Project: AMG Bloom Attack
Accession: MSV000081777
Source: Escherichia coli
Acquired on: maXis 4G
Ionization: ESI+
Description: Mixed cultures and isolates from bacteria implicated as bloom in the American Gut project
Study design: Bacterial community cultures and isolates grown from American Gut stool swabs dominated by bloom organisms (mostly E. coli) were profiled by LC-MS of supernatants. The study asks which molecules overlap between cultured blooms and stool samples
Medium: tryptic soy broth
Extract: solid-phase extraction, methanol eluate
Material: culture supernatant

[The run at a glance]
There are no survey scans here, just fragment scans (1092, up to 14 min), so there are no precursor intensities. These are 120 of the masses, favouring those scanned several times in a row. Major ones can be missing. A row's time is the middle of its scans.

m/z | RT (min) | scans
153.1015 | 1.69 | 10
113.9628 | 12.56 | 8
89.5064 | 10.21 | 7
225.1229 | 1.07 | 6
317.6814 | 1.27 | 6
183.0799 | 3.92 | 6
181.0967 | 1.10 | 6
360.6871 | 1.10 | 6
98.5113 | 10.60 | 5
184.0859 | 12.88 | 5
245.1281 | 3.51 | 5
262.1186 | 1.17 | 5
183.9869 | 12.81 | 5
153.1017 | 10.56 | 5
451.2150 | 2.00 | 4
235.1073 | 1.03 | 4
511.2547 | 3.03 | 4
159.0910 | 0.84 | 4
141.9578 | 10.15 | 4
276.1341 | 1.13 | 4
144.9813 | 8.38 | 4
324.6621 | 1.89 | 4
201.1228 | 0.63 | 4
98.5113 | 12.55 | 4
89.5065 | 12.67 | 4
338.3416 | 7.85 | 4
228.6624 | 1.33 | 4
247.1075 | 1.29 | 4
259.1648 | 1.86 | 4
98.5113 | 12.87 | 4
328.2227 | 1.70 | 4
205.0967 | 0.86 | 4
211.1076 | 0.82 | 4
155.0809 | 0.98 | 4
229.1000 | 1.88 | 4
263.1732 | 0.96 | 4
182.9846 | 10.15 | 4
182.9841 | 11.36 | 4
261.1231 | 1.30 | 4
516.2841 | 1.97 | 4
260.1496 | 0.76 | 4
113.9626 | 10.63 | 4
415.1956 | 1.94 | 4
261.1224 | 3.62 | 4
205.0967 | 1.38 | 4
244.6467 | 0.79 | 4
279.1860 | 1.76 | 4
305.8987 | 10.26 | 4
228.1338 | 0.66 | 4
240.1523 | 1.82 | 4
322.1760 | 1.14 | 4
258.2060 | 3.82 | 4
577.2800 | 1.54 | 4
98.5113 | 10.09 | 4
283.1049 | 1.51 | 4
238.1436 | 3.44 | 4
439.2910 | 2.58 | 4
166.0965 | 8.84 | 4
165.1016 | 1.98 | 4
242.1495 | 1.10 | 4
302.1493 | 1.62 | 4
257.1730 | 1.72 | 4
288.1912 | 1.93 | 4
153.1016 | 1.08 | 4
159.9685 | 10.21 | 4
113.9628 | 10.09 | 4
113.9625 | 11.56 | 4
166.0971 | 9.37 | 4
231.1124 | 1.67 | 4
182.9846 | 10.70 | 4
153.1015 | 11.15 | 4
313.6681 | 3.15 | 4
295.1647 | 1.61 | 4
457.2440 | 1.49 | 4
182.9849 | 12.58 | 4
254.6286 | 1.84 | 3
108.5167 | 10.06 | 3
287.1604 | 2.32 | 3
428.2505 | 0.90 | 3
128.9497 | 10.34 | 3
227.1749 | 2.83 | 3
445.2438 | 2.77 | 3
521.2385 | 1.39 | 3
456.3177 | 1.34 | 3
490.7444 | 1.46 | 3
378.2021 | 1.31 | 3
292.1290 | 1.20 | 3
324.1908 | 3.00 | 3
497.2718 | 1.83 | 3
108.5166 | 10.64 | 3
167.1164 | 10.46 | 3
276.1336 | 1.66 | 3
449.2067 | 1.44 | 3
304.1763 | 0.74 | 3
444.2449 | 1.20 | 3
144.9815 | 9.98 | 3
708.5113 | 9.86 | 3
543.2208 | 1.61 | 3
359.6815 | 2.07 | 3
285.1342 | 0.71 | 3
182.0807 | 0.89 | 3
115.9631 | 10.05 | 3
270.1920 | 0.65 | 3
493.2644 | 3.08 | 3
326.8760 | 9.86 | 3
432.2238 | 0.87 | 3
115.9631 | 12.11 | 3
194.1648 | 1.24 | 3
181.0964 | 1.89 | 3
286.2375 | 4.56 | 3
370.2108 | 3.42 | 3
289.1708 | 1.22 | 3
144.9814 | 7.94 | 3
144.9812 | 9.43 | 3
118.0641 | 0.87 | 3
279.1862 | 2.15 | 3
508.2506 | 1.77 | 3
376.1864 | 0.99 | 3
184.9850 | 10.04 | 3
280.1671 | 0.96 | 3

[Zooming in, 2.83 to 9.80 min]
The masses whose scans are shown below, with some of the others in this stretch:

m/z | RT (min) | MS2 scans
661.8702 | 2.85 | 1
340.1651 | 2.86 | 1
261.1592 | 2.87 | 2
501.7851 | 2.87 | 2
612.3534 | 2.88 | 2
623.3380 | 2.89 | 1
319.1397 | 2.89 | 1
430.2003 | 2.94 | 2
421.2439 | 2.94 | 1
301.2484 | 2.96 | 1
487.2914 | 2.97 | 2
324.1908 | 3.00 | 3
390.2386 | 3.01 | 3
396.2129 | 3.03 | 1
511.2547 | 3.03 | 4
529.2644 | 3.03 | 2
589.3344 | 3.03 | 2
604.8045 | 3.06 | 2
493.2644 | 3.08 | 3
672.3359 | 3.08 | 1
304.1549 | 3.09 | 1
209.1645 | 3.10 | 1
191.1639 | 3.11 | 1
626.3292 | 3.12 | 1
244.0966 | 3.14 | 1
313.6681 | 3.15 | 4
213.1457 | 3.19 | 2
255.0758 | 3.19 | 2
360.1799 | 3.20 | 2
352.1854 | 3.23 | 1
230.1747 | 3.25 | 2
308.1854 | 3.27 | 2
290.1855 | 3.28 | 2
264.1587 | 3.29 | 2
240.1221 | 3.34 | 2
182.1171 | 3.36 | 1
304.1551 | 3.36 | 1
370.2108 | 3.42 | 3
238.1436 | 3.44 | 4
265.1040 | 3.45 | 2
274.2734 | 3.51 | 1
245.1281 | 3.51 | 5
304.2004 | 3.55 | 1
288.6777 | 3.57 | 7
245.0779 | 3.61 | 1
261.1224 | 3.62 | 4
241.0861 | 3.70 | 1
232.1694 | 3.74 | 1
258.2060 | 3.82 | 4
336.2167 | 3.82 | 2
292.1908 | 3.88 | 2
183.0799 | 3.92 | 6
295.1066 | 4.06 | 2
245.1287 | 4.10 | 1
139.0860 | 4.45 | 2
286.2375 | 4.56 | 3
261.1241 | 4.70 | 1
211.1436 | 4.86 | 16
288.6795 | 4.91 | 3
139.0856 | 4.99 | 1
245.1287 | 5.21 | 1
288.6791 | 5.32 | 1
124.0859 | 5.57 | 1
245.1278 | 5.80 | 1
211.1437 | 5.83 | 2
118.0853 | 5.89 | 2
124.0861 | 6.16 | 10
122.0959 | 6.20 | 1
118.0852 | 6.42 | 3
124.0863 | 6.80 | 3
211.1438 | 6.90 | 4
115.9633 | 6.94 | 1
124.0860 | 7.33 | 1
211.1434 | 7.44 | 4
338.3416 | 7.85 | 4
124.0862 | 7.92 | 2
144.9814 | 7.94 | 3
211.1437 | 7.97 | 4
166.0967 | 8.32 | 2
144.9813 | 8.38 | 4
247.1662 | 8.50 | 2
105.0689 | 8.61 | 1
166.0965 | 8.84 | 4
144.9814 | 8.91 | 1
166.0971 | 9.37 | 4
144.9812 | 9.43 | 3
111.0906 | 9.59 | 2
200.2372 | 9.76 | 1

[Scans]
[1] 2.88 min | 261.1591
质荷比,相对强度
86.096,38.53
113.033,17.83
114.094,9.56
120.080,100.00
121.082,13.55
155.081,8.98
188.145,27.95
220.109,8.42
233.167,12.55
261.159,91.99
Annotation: Best ion formula, uncertain: C15H21N2O2+. Confidence 0.63. Likely class: Carboxylic acids and derivatives.
Fragment ions:
261.159 = C15H21N2O2+ precursor
155.081 = C7H11N2O2+ (loss of C8H10)
120.080 = C8H10N+ (loss of C7H11NO2)
113.033 = C4H5N2O2+ (loss of C11H16)
86.096 = C5H12N+ (loss of C10H9NO2)

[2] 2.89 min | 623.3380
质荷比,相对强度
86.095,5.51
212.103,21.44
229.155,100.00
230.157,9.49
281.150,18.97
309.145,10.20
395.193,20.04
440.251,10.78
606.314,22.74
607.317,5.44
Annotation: C29H47N6O9+; most likely C29H46N6O9 as [M+H]+. No structure assigned. Confidence 0.95.
Fragment ions:
606.314 = C29H44N5O9+ (loss of NH3)
395.193 = C18H27N4O6+
229.155 = C11H21N2O3+
212.103 = C9H14N3O3+
86.095 = C5H12N+

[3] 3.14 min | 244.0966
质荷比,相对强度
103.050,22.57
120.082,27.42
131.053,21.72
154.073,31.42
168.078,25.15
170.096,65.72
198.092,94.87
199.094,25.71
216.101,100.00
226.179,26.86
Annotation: The ion is C14H14NO3+. Confidence 0.91.
Fragment ions:
216.101 = C13H14NO2+ (loss of CO)
198.092 = C13H12NO+ (loss of CH2O2)
170.096 = C12H12N+ (loss of C2H2O3)
120.082 = C8H10N+ (loss of C6H4O3)

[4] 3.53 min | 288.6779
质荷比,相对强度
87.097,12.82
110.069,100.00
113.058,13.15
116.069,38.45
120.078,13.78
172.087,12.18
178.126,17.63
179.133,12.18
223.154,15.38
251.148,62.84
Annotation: Formula: undetermined. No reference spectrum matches.

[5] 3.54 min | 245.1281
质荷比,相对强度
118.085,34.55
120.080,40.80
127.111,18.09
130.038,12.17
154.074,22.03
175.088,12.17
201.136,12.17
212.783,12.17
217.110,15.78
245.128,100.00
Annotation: Best ion formula, uncertain: C14H17N2O2+.

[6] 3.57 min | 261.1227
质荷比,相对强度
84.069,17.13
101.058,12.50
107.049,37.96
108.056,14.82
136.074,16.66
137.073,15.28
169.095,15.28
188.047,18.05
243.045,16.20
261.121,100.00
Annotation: Best ion formula, uncertain: C14H17N2O3+. Confidence 0.59.
Fragment ions:
261.121 = C14H17N2O3+ precursor
169.095 = C8H13N2O2+ (loss of C6H4O)
136.074 = C8H10NO+ (loss of C6H7NO2)
107.049 = C7H7O+ (loss of C7H10N2O2)
101.058 = C5H9O2+ (loss of C9H8N2O)
Structure candidates for C14H16N2O3 [M+H]+, most likely first:
39% cyclo(tyrosyl-prolyl), O=C1NC(Cc2ccc(O)cc2)C(=O)N2CCCC12
61% not listed

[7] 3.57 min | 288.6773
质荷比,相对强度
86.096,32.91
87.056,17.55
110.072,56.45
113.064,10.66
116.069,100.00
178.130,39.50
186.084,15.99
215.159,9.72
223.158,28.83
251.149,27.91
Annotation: Small ions: 87.056 C3H7N2O+, 86.096 C5H12N+. Formula: undetermined. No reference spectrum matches.

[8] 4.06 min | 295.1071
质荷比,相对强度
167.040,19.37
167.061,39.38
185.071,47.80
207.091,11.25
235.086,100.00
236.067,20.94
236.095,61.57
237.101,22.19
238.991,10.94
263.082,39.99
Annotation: Best ion formula, uncertain: C17H15N2O3+. Confidence 0.59.
Fragment ions:
263.082 = C16H11N2O2+ (loss of CH4O)
236.067 = C15H10NO2+ (loss of C2H5NO)
235.086 = C15H11N2O+ (loss of C2H4O2)
207.091 = C14H11N2+ (loss of C3H4O3)
185.071 = C11H9N2O+ (loss of C6H6O2)
167.061 = C11H7N2+ (loss of C6H8O3)

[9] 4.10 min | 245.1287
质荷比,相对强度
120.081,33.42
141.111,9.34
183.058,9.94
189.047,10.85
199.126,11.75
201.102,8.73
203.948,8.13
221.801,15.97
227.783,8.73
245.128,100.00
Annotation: C14H17N2O2+; most likely C14H16N2O2 as [M+H]+. No structure assigned.

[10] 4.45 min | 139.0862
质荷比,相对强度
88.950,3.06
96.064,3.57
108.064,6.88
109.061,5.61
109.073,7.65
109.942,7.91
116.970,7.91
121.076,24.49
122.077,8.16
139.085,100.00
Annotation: Best ion formula, uncertain: C7H11N2O+. A better scan would help confirm this.

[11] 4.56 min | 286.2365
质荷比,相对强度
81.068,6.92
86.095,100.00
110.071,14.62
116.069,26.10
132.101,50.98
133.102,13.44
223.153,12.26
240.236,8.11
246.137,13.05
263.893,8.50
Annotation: C16H32NO3+; most likely C16H31NO3 as [M+H]+. No structure assigned. Confidence 0.85. Likely class: Carboxylic acids and derivatives.
Fragment ions:
132.101 = C6H14NO2+ (loss of C10H18O)
116.069 = C5H10NO2+ (loss of C11H22O)
86.095 = C5H12N+
81.068 = C6H9+

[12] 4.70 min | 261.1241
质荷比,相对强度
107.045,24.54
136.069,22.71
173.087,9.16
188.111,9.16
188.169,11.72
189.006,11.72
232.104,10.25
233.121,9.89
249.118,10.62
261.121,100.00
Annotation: Best ion formula, uncertain: C14H17N2O3+.

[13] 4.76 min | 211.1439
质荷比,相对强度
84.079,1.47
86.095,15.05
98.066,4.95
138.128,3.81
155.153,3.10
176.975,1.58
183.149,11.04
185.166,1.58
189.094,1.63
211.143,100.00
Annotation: Best ion formula, uncertain: C11H19N2O2+. Confidence 0.88. Likely class: Carboxylic acids and derivatives.
Fragment ions:
211.143 = C11H19N2O2+ precursor
183.149 = C10H19N2O+ (loss of CO)
155.153 = C9H19N2+ (loss of C2O2)
138.128 = C9H16N+ (loss of C2H3NO2)
86.095 = C5H12N+ (loss of C6H7NO2)
Structure candidates for C11H18N2O2 [M+H]+, most likely first:
11% Cyclo(proline-leucine), CC(C)CC1NC(=O)C2CCCN2C1=O
89% not listed

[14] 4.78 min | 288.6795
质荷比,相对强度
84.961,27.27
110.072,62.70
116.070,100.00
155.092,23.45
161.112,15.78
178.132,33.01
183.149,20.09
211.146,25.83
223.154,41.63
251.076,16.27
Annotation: Formula: undetermined. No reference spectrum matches.

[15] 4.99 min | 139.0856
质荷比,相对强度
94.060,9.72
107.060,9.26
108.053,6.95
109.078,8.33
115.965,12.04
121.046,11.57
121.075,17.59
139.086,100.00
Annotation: The ion is C7H11N2O+. A better scan would help confirm this.

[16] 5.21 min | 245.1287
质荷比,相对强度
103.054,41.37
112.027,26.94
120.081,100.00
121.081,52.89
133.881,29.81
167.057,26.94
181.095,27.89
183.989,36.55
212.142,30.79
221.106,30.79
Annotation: Formula: undetermined. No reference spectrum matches.

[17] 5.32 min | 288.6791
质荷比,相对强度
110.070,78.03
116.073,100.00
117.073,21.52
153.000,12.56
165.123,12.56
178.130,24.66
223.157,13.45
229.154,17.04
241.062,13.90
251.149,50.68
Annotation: Formula: undetermined. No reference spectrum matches.

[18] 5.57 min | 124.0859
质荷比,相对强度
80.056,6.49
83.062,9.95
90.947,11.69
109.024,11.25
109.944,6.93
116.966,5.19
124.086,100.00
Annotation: The ion is C6H10N3+. A better scan would help confirm this.

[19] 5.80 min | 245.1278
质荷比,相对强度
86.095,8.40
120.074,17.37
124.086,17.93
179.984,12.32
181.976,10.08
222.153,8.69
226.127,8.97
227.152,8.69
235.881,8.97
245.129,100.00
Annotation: Best ion formula, uncertain: C14H17N2O2+. A better scan would help confirm this.

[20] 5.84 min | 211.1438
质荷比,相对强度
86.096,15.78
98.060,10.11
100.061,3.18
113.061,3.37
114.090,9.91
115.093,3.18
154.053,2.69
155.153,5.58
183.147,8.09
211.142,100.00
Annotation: [M+H]+ of C11H18N2O2; a weak lead is Cyclo(proline-leucine), CC(C)CC1NC(=O)C2CCCN2C1=O or something close to it. Confidence 0.60. Likely class: Carboxylic acids and derivatives.
Fragment ions:
211.142 = C11H19N2O2+ precursor
183.147 = C10H19N2O+ (loss of CO)
155.153 = C9H19N2+ (loss of C2O2)
114.090 = C6H12NO+ (loss of C5H7NO)
98.060 = C5H8NO+ (loss of C6H11NO)
86.096 = C5H12N+ (loss of C6H7NO2)
Structure candidates for C11H18N2O2 [M+H]+, most likely first:
39% Cyclo(proline-leucine), CC(C)CC1NC(=O)C2CCCN2C1=O
17% CCCCC1NC(=O)C2CCCN2C1=O
44% not listed

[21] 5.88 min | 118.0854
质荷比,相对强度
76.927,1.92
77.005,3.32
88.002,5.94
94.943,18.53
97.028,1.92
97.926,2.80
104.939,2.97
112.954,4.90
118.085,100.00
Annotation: Best ion formula, uncertain: C5H12NO2+. A better scan would help confirm this.

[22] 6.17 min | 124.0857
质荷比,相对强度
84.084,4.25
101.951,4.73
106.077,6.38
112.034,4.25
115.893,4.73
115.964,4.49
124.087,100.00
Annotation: The ion is C6H10N3+. A better scan would help confirm this.

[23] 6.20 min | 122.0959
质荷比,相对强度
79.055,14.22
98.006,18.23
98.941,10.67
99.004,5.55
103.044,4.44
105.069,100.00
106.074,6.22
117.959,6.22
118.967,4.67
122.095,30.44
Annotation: The ion is C8H12N+. Confidence 0.98. Likely class: Benzene and substituted derivatives. A better scan would help confirm this.
Fragment ions:
122.095 = C8H12N+ precursor
105.069 = C8H9+ (loss of NH3)
79.055 = C6H7+ (loss of C2H5N)

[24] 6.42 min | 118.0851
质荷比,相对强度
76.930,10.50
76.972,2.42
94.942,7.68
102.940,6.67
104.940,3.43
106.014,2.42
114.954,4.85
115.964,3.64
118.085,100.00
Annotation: Best ion formula, uncertain: C5H12NO2+.

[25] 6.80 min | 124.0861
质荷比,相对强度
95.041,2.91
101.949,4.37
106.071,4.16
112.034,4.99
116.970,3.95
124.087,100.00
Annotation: The ion is C6H10N3+. A better scan would help confirm this.

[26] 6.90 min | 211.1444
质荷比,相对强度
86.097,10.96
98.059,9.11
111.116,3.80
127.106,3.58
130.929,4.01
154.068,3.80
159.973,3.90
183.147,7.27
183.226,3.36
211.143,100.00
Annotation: [M+H]+ of C11H18N2O2; a weak lead is Cyclo(proline-leucine), CC(C)CC1NC(=O)C2CCCN2C1=O or something close to it. Confidence 0.60. Likely class: Carboxylic acids and derivatives.
Fragment ions:
211.143 = C11H19N2O2+ precursor
183.147 = C10H19N2O+ (loss of CO)
111.116 = C8H15+ (loss of C3H4N2O2)
98.059 = C5H8NO+ (loss of C6H11NO)
86.097 = C5H12N+ (loss of C6H7NO2)
Structure candidates for C11H18N2O2 [M+H]+, most likely first:
39% Cyclo(proline-leucine), CC(C)CC1NC(=O)C2CCCN2C1=O
5% CCCCC1NC(=O)C2CCCN2C1=O
56% not listed

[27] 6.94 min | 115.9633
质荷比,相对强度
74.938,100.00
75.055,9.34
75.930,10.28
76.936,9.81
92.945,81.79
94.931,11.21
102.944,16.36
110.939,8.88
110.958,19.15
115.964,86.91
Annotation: Likely inorganic or metal-containing ion. Confidence 0.80.

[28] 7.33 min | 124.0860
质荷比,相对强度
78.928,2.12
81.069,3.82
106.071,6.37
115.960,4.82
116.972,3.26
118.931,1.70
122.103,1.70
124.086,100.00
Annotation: The ion is C6H10N3+. A better scan would help confirm this.

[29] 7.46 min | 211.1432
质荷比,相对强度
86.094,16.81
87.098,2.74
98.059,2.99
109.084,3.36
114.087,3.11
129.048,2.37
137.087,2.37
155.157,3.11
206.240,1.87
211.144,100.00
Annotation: C11H19N2O2+; most likely C11H18N2O2 as [M+H]+. No structure assigned.

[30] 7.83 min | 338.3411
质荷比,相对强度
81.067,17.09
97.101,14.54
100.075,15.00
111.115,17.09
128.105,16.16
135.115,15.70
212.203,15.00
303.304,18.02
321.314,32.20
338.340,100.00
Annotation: The ion is C22H44NO+. Confidence 0.98.
Fragment ions:
338.340 = C22H44NO+ precursor
321.314 = C22H41O+ (loss of NH3)
303.304 = C22H39+ (loss of H2O + NH3)
135.115 = C10H15+
128.105 = C7H14NO+
111.115 = C8H15+
100.075 = C5H10NO+
97.101 = C7H13+

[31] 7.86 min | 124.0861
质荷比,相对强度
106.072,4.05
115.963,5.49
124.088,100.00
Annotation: The ion is C6H10N3+. A better scan would help confirm this.

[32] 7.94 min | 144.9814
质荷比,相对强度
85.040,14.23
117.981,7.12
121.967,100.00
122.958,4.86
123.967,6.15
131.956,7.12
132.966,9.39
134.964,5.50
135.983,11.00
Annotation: Best ion formula, uncertain: C2H7ClO3P+. A better scan would help confirm this. Much of the strong signal is not assigned to this ion.

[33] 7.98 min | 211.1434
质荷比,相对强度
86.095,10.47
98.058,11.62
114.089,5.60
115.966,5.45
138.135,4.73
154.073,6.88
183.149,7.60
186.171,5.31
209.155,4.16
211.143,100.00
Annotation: C11H19N2O2+; most likely C11H18N2O2 as [M+H]+. No structure assigned. Confidence 0.76. Likely class: Carboxylic acids and derivatives.
Fragment ions:
211.143 = C11H19N2O2+ precursor
183.149 = C10H19N2O+ (loss of CO)
114.089 = C6H12NO+ (loss of C5H7NO)
98.058 = C5H8NO+ (loss of C6H11NO)
86.095 = C5H12N+ (loss of C6H7NO2)
Structure candidates for C11H18N2O2 [M+H]+, most likely first:
39% Cyclo(proline-leucine), CC(C)CC1NC(=O)C2CCCN2C1=O
5% CCCCC1NC(=O)C2CCCN2C1=O
56% not listed

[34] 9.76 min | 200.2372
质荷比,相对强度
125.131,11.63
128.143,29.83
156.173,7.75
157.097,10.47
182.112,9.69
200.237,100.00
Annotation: The ion is C13H30N+. Confidence 0.96. Likely class: Organonitrogen compounds.
Fragment ions:
200.237 = C13H30N+ precursor
156.173 = C10H22N+ (loss of C3H8)
128.143 = C8H18N+ (loss of C5H12)

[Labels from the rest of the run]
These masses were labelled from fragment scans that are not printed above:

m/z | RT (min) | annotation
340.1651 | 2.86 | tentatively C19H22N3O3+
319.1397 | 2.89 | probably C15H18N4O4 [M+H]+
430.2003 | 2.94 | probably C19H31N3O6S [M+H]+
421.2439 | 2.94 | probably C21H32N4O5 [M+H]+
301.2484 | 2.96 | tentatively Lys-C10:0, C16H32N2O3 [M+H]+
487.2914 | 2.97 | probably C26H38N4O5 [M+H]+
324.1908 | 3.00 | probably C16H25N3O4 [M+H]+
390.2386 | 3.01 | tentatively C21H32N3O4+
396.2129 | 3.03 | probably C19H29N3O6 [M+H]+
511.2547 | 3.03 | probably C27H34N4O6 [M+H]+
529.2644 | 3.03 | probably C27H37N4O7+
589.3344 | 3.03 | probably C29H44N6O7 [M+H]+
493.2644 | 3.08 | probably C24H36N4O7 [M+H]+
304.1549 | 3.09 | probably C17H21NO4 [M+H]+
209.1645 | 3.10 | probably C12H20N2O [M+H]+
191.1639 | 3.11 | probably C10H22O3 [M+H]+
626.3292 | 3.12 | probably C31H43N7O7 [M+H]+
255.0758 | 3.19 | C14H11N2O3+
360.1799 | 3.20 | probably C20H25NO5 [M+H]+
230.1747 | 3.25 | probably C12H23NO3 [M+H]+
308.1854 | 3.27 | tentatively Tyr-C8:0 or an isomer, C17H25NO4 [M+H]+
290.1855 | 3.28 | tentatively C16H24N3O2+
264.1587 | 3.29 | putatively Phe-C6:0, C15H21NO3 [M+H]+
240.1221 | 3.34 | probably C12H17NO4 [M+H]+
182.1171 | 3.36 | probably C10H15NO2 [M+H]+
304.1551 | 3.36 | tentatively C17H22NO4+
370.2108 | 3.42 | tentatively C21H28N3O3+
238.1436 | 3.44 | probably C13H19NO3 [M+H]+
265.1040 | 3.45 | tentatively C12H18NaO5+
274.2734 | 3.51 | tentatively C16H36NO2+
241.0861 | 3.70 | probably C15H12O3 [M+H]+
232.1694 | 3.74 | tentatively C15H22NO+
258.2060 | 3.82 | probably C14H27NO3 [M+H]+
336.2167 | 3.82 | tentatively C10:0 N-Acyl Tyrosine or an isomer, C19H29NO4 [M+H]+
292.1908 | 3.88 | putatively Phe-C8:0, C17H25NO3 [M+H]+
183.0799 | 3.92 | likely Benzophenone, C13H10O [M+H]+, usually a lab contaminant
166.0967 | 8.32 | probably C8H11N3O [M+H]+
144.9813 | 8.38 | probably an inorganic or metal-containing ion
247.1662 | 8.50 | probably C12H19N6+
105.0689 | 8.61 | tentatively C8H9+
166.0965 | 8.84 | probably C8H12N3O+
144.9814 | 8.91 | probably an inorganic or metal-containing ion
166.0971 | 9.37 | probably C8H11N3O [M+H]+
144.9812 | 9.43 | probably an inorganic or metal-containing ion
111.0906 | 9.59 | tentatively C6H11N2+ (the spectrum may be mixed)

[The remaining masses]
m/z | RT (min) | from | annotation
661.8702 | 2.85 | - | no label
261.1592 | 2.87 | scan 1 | tentatively C15H21N2O2+
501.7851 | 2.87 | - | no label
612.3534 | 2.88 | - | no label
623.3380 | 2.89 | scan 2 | probably C29H46N6O9 [M+H]+
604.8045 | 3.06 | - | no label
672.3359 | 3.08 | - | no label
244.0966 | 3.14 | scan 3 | C14H14NO3+
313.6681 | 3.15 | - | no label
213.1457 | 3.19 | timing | probably [M+Na]+ of the molecule that gives 191.1639 (C10H22O3)
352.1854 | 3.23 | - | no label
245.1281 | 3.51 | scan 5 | tentatively C14H17N2O2+
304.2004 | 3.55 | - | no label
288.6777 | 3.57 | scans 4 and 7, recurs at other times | no label (perhaps background, or a peak's tail)
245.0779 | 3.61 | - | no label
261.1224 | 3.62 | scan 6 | tentatively C14H17N2O3+
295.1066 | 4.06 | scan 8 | tentatively C17H15N2O3+
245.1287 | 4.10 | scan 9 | probably C14H16N2O2 [M+H]+
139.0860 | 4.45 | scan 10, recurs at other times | tentatively C7H11N2O+ (perhaps background, or a peak's tail)
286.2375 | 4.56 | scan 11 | probably C16H31NO3 [M+H]+
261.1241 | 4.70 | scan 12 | tentatively C14H17N2O3+
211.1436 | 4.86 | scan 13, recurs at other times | tentatively C11H19N2O2+ (perhaps background, or a peak's tail)
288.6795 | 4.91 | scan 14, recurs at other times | no label (perhaps background, or a peak's tail)
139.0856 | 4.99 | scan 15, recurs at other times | probably C7H11N2O+ (perhaps background, or a peak's tail)
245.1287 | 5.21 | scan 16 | no label
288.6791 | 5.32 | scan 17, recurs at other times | no label (perhaps background, or a peak's tail)
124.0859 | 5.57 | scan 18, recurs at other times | probably C6H10N3+ (perhaps background, or a peak's tail)
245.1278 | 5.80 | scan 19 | tentatively C14H17N2O2+
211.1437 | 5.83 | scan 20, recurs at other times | tentatively Cyclo(proline-leucine) or an isomer, C11H18N2O2 [M+H]+ (perhaps background, or a peak's tail)
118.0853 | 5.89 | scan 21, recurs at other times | tentatively C5H12NO2+ (perhaps background, or a peak's tail)
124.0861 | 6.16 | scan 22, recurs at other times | probably C6H10N3+ (perhaps background, or a peak's tail)
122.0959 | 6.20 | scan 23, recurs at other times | probably C8H12N+ (perhaps background, or a peak's tail)
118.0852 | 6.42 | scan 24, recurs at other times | tentatively C5H12NO2+ (perhaps background, or a peak's tail)
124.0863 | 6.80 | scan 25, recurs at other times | probably C6H10N3+ (perhaps background, or a peak's tail)
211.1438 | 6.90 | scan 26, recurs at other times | tentatively Cyclo(proline-leucine) or an isomer, C11H18N2O2 [M+H]+ (perhaps background, or a peak's tail)
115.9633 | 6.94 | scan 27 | probably an inorganic or metal-containing ion
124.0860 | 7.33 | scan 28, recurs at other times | probably C6H10N3+ (perhaps background, or a peak's tail)
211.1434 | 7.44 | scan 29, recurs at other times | probably C11H18N2O2 [M+H]+ (perhaps background, or a peak's tail)
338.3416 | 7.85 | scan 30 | C22H44NO+
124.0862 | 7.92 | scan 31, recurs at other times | probably C6H10N3+ (perhaps background, or a peak's tail)
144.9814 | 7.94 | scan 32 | tentatively C2H7ClO3P+ (the spectrum may be mixed)
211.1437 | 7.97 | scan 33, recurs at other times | probably C11H18N2O2 [M+H]+ (perhaps background, or a peak's tail)
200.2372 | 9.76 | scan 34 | C13H30N+

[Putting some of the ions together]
- At 3.11 min, 2 masses probably come from one molecule, C10H22O3: 191.1639 [M+H]+ and 213.1457 [M+Na]+.